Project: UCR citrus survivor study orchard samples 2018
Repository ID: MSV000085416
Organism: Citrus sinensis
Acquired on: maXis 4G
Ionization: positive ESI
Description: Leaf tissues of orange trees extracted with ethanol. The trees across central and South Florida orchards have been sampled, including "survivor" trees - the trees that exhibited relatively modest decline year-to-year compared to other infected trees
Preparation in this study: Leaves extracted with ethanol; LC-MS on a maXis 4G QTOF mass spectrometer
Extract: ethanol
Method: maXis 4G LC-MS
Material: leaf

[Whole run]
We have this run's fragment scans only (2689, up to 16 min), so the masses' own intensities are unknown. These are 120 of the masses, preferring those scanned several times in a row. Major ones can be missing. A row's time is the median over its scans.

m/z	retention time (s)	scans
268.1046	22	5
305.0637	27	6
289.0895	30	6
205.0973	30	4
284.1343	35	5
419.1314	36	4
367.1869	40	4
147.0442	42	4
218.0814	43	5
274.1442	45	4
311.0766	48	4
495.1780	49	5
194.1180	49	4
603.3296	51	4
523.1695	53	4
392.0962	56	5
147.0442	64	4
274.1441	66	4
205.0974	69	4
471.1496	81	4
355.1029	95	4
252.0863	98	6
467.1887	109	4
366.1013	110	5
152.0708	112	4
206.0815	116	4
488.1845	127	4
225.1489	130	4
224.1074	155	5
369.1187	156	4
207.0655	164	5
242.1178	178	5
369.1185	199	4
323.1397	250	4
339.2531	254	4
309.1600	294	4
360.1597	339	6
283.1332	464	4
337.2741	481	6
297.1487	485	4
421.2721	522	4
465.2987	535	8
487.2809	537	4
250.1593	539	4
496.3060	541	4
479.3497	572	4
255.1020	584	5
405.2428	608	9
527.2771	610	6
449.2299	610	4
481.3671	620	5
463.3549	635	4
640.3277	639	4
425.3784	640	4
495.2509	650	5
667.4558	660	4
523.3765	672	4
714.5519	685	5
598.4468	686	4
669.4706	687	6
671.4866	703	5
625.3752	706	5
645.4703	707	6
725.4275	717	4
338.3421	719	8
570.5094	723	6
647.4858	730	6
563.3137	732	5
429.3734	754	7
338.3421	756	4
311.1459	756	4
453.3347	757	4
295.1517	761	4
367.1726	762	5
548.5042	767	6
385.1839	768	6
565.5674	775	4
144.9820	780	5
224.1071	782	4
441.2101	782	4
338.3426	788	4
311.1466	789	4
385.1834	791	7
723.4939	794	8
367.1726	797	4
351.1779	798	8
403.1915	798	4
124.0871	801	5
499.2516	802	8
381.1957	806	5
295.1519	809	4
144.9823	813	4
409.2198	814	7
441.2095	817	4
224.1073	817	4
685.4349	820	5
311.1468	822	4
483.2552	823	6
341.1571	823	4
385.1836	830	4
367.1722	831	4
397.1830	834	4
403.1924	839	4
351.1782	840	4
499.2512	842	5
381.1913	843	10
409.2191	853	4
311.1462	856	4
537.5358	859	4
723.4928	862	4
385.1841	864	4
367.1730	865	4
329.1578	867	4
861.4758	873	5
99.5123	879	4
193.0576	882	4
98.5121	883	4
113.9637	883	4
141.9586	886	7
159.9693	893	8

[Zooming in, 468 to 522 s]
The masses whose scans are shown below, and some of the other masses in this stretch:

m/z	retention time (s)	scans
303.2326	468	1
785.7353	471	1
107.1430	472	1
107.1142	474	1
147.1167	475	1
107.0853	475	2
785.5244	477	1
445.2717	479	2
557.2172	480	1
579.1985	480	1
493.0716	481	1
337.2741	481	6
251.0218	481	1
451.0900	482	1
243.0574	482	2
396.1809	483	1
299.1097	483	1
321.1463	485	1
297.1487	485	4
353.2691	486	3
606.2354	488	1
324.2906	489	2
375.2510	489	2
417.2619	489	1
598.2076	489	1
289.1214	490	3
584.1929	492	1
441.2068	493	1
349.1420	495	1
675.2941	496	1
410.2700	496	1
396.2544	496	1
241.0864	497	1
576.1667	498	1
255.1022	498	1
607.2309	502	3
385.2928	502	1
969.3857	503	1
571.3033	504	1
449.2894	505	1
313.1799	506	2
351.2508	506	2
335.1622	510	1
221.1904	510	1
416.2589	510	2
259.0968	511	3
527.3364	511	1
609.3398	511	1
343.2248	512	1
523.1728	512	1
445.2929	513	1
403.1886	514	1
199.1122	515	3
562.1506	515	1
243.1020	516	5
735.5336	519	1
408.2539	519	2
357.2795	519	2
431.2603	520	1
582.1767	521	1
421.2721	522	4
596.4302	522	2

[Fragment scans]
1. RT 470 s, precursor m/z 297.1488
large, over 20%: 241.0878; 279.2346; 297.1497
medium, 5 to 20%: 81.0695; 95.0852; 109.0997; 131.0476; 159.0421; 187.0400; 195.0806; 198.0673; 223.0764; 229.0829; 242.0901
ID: Ion C19H21O3+, likely [M+H]+ of C19H20O3; structure open.

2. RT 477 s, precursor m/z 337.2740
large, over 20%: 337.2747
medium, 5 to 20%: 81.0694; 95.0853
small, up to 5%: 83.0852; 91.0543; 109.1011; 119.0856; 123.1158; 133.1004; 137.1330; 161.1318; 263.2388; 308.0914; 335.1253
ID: Tentatively the lipid MG 18:2 (C21H38O4, [M+H-H2O]+). (p = 0.61).
Assigned peaks:
81.0694 C6H9+
83.0852 C6H11+
91.0543 C7H7+
95.0853 C7H11+
109.1011 C8H13+
119.0856 C9H11+
133.1004 C10H13+
137.1330 C10H17+
161.1318 C12H17+ (C9H20O3 lost)
337.2747 C21H37O3+ (precursor)

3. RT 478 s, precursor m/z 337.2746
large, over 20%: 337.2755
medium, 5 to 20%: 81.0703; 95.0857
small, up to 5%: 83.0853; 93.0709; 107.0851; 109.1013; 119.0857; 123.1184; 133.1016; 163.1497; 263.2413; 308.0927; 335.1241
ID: Ion C21H37O3+, likely [M+H-H2O]+ of C21H38O4; structure open. (p = 0.84).
Assigned peaks:
81.0703 C6H9+
83.0853 C6H11+
93.0709 C7H9+
95.0857 C7H11+
107.0851 C8H11+
109.1013 C8H13+
119.0857 C9H11+
133.1016 C10H13+
337.2755 C21H37O3+ (precursor)

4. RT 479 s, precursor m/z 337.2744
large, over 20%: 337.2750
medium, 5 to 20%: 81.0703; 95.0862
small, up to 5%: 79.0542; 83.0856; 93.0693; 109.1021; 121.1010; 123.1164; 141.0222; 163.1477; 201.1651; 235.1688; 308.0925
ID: The ion is C21H37O3+. (p = 0.99).
Assigned peaks:
79.0542 C6H7+
81.0703 C6H9+
83.0856 C6H11+
93.0693 C7H9+
95.0862 C7H11+
109.1021 C8H13+
121.1010 C9H13+
123.1164 C9H15+
163.1477 C12H19+ (C9H18O3 lost)
235.1688 C15H23O2+ (C6H14O lost)
337.2750 C21H37O3+ (precursor)
Candidates for C21H36O3 [M+H]+, with the chance of each:
Pregnanetriol, CC(O)C1(O)CCC2C3CCC4CC(O)CCC4(C)C3CCC21C 0.25
oxiran-2-ylmethyl (9Z,12Z)-octadeca-9,12-dienoate, CCCCCC=CCC=CCCCCCCCC(=O)OCC1CO1 0.11
[(E)-1-hydroxyprop-1-enyl] (9Z,12Z)-octadeca-9,12-dienoate, CC=C(O)OC(=O)CCCCCCCC=CCC=CCCCCC 0.05
not listed 0.59

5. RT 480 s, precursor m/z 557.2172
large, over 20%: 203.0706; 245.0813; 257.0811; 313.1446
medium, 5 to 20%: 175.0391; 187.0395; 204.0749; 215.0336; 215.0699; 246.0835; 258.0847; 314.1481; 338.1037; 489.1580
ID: Ion C33H33O8+, likely [M+H]+ of C33H32O8; structure open. (p = 0.97). Likely class: Coumarins and derivatives.
Assigned peaks:
175.0391 C10H7O3+
187.0395 C11H7O3+
203.0706 C12H11O3+
215.0336 C12H7O4+
215.0699 C13H11O3+
245.0813 C14H13O4+
257.0811 C15H13O4+
313.1446 C19H21O4+
Candidates for C33H32O8 [M+H]+, with the chance of each:
C=CC(C)(C)c1c2c(c(OC3c4c(ccc5ccc(=O)oc45)OC(C)(C)C3O)c3ccc(=O)oc13)C=CC(C)(C)O2 0.19
not listed 0.81

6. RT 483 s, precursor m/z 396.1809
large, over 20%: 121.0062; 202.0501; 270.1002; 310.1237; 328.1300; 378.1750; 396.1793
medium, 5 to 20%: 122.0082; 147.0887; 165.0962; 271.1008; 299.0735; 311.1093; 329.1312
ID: Tentative composition C23H26NO5+.

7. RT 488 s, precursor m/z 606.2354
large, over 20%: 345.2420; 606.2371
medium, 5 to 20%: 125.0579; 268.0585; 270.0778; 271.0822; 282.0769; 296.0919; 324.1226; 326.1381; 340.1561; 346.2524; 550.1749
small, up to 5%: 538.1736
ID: Losses from the precursor: C5H8 to 538.1736. No formula scored well. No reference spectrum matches.

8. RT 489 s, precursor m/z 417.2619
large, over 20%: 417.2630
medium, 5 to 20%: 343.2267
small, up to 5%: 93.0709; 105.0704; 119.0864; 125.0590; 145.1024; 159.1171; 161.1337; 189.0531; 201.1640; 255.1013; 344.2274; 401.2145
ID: Ion C23H38NaO5+, likely [M+Na]+ of C23H38O5; structure open. (p = 0.94). Likely class: Prenol lipids.
Assigned peaks:
93.0709 C7H9+
105.0704 C8H9+
119.0864 C9H11+
125.0590 C7H9O2+
159.1171 C12H15+
189.0531 C9H10NaO3+
201.1640 C15H21+
343.2267 C22H31O3+
417.2630 C23H38NaO5+ (precursor)

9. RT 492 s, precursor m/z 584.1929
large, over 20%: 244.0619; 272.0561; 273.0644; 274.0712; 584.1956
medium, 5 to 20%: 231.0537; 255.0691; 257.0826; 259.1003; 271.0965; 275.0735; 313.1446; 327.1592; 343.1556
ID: The ion is C33H30NO9+. (p = 0.92).
Assigned peaks:
231.0537 C12H9NO4+•
257.0826 C18H11NO+•
259.1003 C18H13NO+•
271.0965 C16H15O4+
272.0561 C14H10NO5+
273.0644 C14H11NO5+•
274.0712 C14H12NO5+
313.1446 C19H21O4+
327.1592 C20H23O4+
343.1556 C20H23O5+

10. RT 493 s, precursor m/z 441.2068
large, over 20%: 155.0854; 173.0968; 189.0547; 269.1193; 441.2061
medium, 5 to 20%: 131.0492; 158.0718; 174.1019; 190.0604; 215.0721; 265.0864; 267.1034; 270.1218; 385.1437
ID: Losses from the precursor: C4H8 to 385.1437. Low-mass fragments fit 155.0854 C12H11+. No formula scored well. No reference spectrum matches.

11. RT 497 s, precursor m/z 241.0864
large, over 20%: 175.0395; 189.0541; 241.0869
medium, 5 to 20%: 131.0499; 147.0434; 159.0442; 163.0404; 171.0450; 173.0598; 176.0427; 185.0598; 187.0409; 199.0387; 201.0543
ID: The ion is C15H13O3+. (p = 0.99). Likely class: Coumarins and derivatives.
Assigned peaks:
131.0499 C9H7O+ (C6H6O2 lost)
147.0434 C9H7O2+ (C6H6O lost)
159.0442 C10H7O2+ (C5H6O lost)
171.0450 C11H7O2+ (C4H6O lost)
173.0598 C11H9O2+ (C4H4O lost)
175.0395 C10H7O3+ (C5H6 lost)
185.0598 C12H9O2+ (C3H4O lost)
189.0541 C11H9O3+ (C4H4 lost)
199.0387 C12H7O3+ (C3H6 lost)
201.0543 C12H9O3+ (C3H4 lost)
241.0869 C15H13O3+ (precursor)

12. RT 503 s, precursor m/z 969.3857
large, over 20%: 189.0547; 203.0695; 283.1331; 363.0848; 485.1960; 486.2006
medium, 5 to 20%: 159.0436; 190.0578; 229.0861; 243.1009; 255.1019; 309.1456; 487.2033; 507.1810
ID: Ion C60H57O12+, likely [2M+H]+ of C30H28O6; structure open. Another ion of the same compound would help confirm this. (p = 0.70).
Assigned peaks:
159.0436 C10H7O2+
189.0547 C11H9O3+
203.0695 C12H11O3+
229.0861 C14H13O3+
243.1009 C15H15O3+
255.1019 C16H15O3+
283.1331 C18H19O3+
485.1960 C30H29O6+
507.1810 C32H27O6+

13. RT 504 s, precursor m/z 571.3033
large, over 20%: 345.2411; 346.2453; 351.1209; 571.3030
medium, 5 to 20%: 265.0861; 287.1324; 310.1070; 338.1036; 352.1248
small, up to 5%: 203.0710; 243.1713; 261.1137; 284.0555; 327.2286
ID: Tentative formulas, best first: C26H48N2NaO8S+, score 0.15. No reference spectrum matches.

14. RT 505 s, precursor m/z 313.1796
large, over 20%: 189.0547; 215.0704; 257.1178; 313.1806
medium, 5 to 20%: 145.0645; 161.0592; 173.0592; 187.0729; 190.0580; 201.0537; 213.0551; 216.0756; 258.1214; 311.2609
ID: Ion C20H25O3+, likely [M+H]+ of C20H24O3; structure open. (p = 0.95).
Assigned peaks:
145.0645 C10H9O+ (C10H16O2 lost)
161.0592 C10H9O2+ (C10H16O lost)
173.0592 C11H9O2+ (C9H16O lost)
189.0547 C11H9O3+ (C9H16 lost)
213.0551 C13H9O3+ (C7H16 lost)
215.0704 C13H11O3+ (C7H14 lost)
257.1178 C16H17O3+ (C4H8 lost)
313.1806 C20H25O3+ (precursor)

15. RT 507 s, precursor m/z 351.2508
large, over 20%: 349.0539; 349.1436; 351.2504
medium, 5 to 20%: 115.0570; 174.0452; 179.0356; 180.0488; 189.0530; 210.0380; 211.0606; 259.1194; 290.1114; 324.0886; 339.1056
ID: Tentative composition C19H36NaO4+. Another ion of the same compound would help confirm this.

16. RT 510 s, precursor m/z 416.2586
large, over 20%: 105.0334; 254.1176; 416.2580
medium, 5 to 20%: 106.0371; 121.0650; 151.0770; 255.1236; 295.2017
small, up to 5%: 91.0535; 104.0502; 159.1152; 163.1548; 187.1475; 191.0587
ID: Low-mass fragments fit 121.0650 C8H9O+. Tentative formulas, best first: C20H38N3O4S+, score 0.14. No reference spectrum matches.

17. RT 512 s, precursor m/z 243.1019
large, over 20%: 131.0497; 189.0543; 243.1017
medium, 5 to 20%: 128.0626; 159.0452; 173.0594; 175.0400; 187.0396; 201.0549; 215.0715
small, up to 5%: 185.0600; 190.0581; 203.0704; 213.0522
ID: The ion is C15H15O3+. (p = 1.00). Likely class: Coumarins and derivatives.
Assigned peaks:
131.0497 C9H7O+ (C6H8O2 lost)
173.0594 C11H9O2+ (C4H6O lost)
175.0400 C10H7O3+ (C5H8 lost)
185.0600 C12H9O2+ (C3H6O lost)
187.0396 C11H7O3+ (C4H8 lost)
189.0543 C11H9O3+ (C4H6 lost)
201.0549 C12H9O3+ (C3H6 lost)
203.0704 C12H11O3+ (C3H4 lost)
243.1017 C15H15O3+ (precursor)

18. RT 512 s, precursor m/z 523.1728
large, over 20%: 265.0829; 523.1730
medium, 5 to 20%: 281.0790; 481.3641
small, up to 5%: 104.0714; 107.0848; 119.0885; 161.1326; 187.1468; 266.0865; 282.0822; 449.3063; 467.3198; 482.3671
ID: Low-mass fragments fit 161.1326 C12H17+, 104.0714 C4H10NO2+. No formula scored well. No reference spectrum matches.

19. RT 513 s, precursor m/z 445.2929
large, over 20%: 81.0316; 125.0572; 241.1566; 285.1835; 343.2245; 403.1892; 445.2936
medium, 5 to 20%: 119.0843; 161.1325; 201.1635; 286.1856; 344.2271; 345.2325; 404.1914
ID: Ion C25H42NaO5+, likely [M+Na]+ of C25H42O5; structure open. (p = 0.93). Likely class: Prenol lipids.
Assigned peaks:
81.0316 C3H6NaO+
125.0572 C5H10NaO2+
161.1325 C12H17+
201.1635 C15H21+
241.1566 C15H22NaO+
285.1835 C17H26NaO2+ (C8H16O3 lost)
343.2245 C20H32NaO3+ (C5H10O2 lost)
445.2936 C25H42NaO5+ (precursor)

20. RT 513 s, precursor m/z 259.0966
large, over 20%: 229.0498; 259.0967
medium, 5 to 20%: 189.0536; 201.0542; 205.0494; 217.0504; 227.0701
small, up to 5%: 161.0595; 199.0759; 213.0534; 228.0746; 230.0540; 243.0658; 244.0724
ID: Ion C15H15O4+, likely [M+H]+ of C15H14O4; structure open. (p = 0.90). Likely class: Coumarins and derivatives.
Assigned peaks:
161.0595 C10H9O2+ (C5H6O2 lost)
199.0759 C13H11O2+ (C2H4O2 lost)
201.0542 C12H9O3+ (C3H6O lost)
205.0494 C11H9O4+ (C4H6 lost)
217.0504 C12H9O4+ (C3H6 lost)
227.0701 C14H11O3+ (CH4O lost)
229.0498 C13H9O4+ (C2H6 lost)
243.0658 C14H11O4+ (CH4 lost)
244.0724 C14H12O4+•
259.0967 C15H15O4+ (precursor)
Candidates for C15H14O4 [M+H]+, with the chance of each:
Xanthoxyletin, COc1c2c(cc3oc(=O)ccc13)OC(C)(C)C=C2 0.24
5-Methoxyseselin, COc1cc2c(c3oc(=O)ccc13)C=CC(C)(C)O2 0.07
not listed 0.69

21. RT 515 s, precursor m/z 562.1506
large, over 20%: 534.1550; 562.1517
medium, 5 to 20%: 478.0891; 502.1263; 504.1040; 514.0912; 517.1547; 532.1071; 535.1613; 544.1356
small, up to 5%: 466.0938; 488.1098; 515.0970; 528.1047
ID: Losses from the precursor: CO to 534.1550. No formula scored well. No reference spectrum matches.

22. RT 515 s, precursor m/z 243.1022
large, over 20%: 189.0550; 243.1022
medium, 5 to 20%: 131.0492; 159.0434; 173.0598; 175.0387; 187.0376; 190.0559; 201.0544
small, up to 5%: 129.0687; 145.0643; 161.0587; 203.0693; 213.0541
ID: The ion is C15H15O3+. (p = 1.00). Likely class: Coumarins and derivatives.
Assigned peaks:
131.0492 C9H7O+ (C6H8O2 lost)
145.0643 C10H9O+ (C5H6O2 lost)
159.0434 C10H7O2+ (C5H8O lost)
173.0598 C11H9O2+ (C4H6O lost)
175.0387 C10H7O3+ (C5H8 lost)
189.0550 C11H9O3+ (C4H6 lost)
201.0544 C12H9O3+ (C3H6 lost)
213.0541 C13H9O3+ (C2H6 lost)
243.1022 C15H15O3+ (precursor)

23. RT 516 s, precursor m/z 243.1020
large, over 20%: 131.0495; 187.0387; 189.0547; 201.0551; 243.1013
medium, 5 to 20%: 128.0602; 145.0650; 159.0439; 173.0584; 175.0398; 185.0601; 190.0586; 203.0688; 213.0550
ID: The ion is C15H15O3+. (p = 1.00). Likely class: Coumarins and derivatives.
Assigned peaks:
131.0495 C9H7O+ (C6H8O2 lost)
145.0650 C10H9O+ (C5H6O2 lost)
159.0439 C10H7O2+ (C5H8O lost)
175.0398 C10H7O3+ (C5H8 lost)
185.0601 C12H9O2+ (C3H6O lost)
187.0387 C11H7O3+ (C4H8 lost)
189.0547 C11H9O3+ (C4H6 lost)
201.0551 C12H9O3+ (C3H6 lost)
213.0550 C13H9O3+ (C2H6 lost)
243.1013 C15H15O3+ (precursor)

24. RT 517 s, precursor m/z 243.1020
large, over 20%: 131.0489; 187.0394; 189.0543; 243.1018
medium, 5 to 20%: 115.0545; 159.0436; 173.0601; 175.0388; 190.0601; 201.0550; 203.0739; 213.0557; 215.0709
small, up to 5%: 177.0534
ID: The ion is C15H15O3+. (p = 1.00). Likely class: Coumarins and derivatives.
Assigned peaks:
115.0545 C9H7+ (C6H8O3 lost)
131.0489 C9H7O+ (C6H8O2 lost)
159.0436 C10H7O2+ (C5H8O lost)
173.0601 C11H9O2+ (C4H6O lost)
175.0388 C10H7O3+ (C5H8 lost)
187.0394 C11H7O3+ (C4H8 lost)
189.0543 C11H9O3+ (C4H6 lost)
201.0550 C12H9O3+ (C3H6 lost)
213.0557 C13H9O3+ (C2H6 lost)
215.0709 C13H11O3+ (C2H4 lost)
243.1018 C15H15O3+ (precursor)

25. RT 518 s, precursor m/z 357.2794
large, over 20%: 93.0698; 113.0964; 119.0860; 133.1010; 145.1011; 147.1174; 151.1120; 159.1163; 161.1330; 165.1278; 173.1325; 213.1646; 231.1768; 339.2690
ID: The ion is C24H37O2+. (p = 1.00).
Assigned peaks:
93.0698 C7H9+
113.0964 C7H13O+
119.0860 C9H11+
133.1010 C10H13+
145.1011 C11H13+
147.1174 C11H15+
151.1120 C10H15O+
159.1163 C12H15+ (C12H22O2 lost)
161.1330 C12H17+ (C12H20O2 lost)
165.1278 C11H17O+ (C13H20O lost)
173.1325 C13H17+ (C11H20O2 lost)
213.1646 C16H21+ (C8H16O2 lost)
339.2690 C24H35O+ (H2O lost)

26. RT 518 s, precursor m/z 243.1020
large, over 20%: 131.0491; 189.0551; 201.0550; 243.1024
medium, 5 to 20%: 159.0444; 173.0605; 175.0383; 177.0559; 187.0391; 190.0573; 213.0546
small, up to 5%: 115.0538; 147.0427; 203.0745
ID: The ion is C15H15O3+. (p = 1.00). Likely class: Coumarins and derivatives.
Assigned peaks:
115.0538 C9H7+ (C6H8O3 lost)
131.0491 C9H7O+ (C6H8O2 lost)
159.0444 C10H7O2+ (C5H8O lost)
173.0605 C11H9O2+ (C4H6O lost)
175.0383 C10H7O3+ (C5H8 lost)
187.0391 C11H7O3+ (C4H8 lost)
189.0551 C11H9O3+ (C4H6 lost)
201.0550 C12H9O3+ (C3H6 lost)
213.0546 C13H9O3+ (C2H6 lost)
243.1024 C15H15O3+ (precursor)

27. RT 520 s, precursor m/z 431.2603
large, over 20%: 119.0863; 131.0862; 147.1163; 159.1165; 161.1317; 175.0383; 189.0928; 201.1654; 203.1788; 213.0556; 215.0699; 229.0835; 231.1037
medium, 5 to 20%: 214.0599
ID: Low-mass fragments fit 159.1165 C12H15+, 147.1163 C11H15+, 131.0862 C10H11+, 119.0863 C9H11+. No formula scored well. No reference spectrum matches.

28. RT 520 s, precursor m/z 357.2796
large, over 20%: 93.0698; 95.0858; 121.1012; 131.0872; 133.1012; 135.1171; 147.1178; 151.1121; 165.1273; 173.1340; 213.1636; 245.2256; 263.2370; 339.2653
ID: The ion is C24H37O2+. (p = 1.00).
Assigned peaks:
93.0698 C7H9+
95.0858 C7H11+
121.1012 C9H13+
133.1012 C10H13+
135.1171 C10H15+
147.1178 C11H15+
151.1121 C10H15O+
165.1273 C11H17O+ (C13H20O lost)
213.1636 C16H21+ (C8H16O2 lost)
245.2256 C18H29+ (C6H8O2 lost)
263.2370 C18H31O+ (C6H6O lost)

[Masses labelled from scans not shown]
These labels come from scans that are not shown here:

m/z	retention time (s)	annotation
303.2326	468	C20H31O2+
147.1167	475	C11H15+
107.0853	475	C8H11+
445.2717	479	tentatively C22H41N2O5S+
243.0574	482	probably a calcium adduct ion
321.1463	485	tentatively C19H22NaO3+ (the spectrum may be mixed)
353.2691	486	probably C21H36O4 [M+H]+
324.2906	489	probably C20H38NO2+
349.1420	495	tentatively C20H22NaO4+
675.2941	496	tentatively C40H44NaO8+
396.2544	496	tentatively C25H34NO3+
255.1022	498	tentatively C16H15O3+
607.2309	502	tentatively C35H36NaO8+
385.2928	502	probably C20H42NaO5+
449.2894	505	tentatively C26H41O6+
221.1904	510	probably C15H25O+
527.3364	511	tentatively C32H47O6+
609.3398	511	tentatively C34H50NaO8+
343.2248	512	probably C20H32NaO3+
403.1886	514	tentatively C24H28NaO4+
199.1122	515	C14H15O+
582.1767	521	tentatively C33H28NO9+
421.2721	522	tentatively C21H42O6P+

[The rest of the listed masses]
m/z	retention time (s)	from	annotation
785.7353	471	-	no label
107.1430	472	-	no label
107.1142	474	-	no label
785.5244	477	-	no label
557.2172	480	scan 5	probably C33H32O8 [M+H]+
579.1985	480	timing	probably [M+Na]+ of the molecule that gives 557.2172 (C33H32O8)
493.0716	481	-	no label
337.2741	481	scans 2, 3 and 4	tentatively MG 18:2, C21H38O4 [M+H-H2O]+
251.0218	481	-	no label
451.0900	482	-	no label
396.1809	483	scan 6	tentatively C23H26NO5+
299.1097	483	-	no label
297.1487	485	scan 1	probably C19H20O3 [M+H]+
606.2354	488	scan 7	no label
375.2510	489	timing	probably [M+Na]+ of the molecule that gives 353.2691 (C21H36O4)
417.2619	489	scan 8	probably C23H38O5 [M+Na]+
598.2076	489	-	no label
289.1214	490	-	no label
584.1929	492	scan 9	C33H30NO9+
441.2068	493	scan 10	no label
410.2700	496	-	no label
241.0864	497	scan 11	C15H13O3+
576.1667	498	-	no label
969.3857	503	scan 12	probably C30H28O6 [2M+H]+
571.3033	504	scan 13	no label
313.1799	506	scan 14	probably C20H24O3 [M+H]+
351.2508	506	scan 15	tentatively C19H36NaO4+
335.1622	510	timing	probably [M+Na]+ of the molecule that gives 313.1799 (C20H24O3)
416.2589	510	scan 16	no label
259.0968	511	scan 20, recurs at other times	probably C15H14O4 [M+H]+ (perhaps background, or a peak's tail)
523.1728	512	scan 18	no label
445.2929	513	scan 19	probably C25H42O5 [M+Na]+
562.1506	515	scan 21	no label
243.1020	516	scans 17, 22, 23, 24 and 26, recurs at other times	C15H15O3+ (perhaps background, or a peak's tail)
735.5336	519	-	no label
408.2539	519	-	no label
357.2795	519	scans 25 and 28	C24H37O2+
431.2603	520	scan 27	no label
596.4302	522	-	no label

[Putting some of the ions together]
- At 480 s, 2 masses probably come from one molecule, C33H32O8: 557.2172 [M+H]+ and 579.1985 [M+Na]+.
- At 486 s, 2 masses probably come from one molecule, C21H36O4: 353.2691 [M+H]+ and 375.2510 [M+Na]+.
- At 506 s, 2 masses probably come from one molecule, C20H24O3: 313.1799 [M+H]+ and 335.1622 [M+Na]+.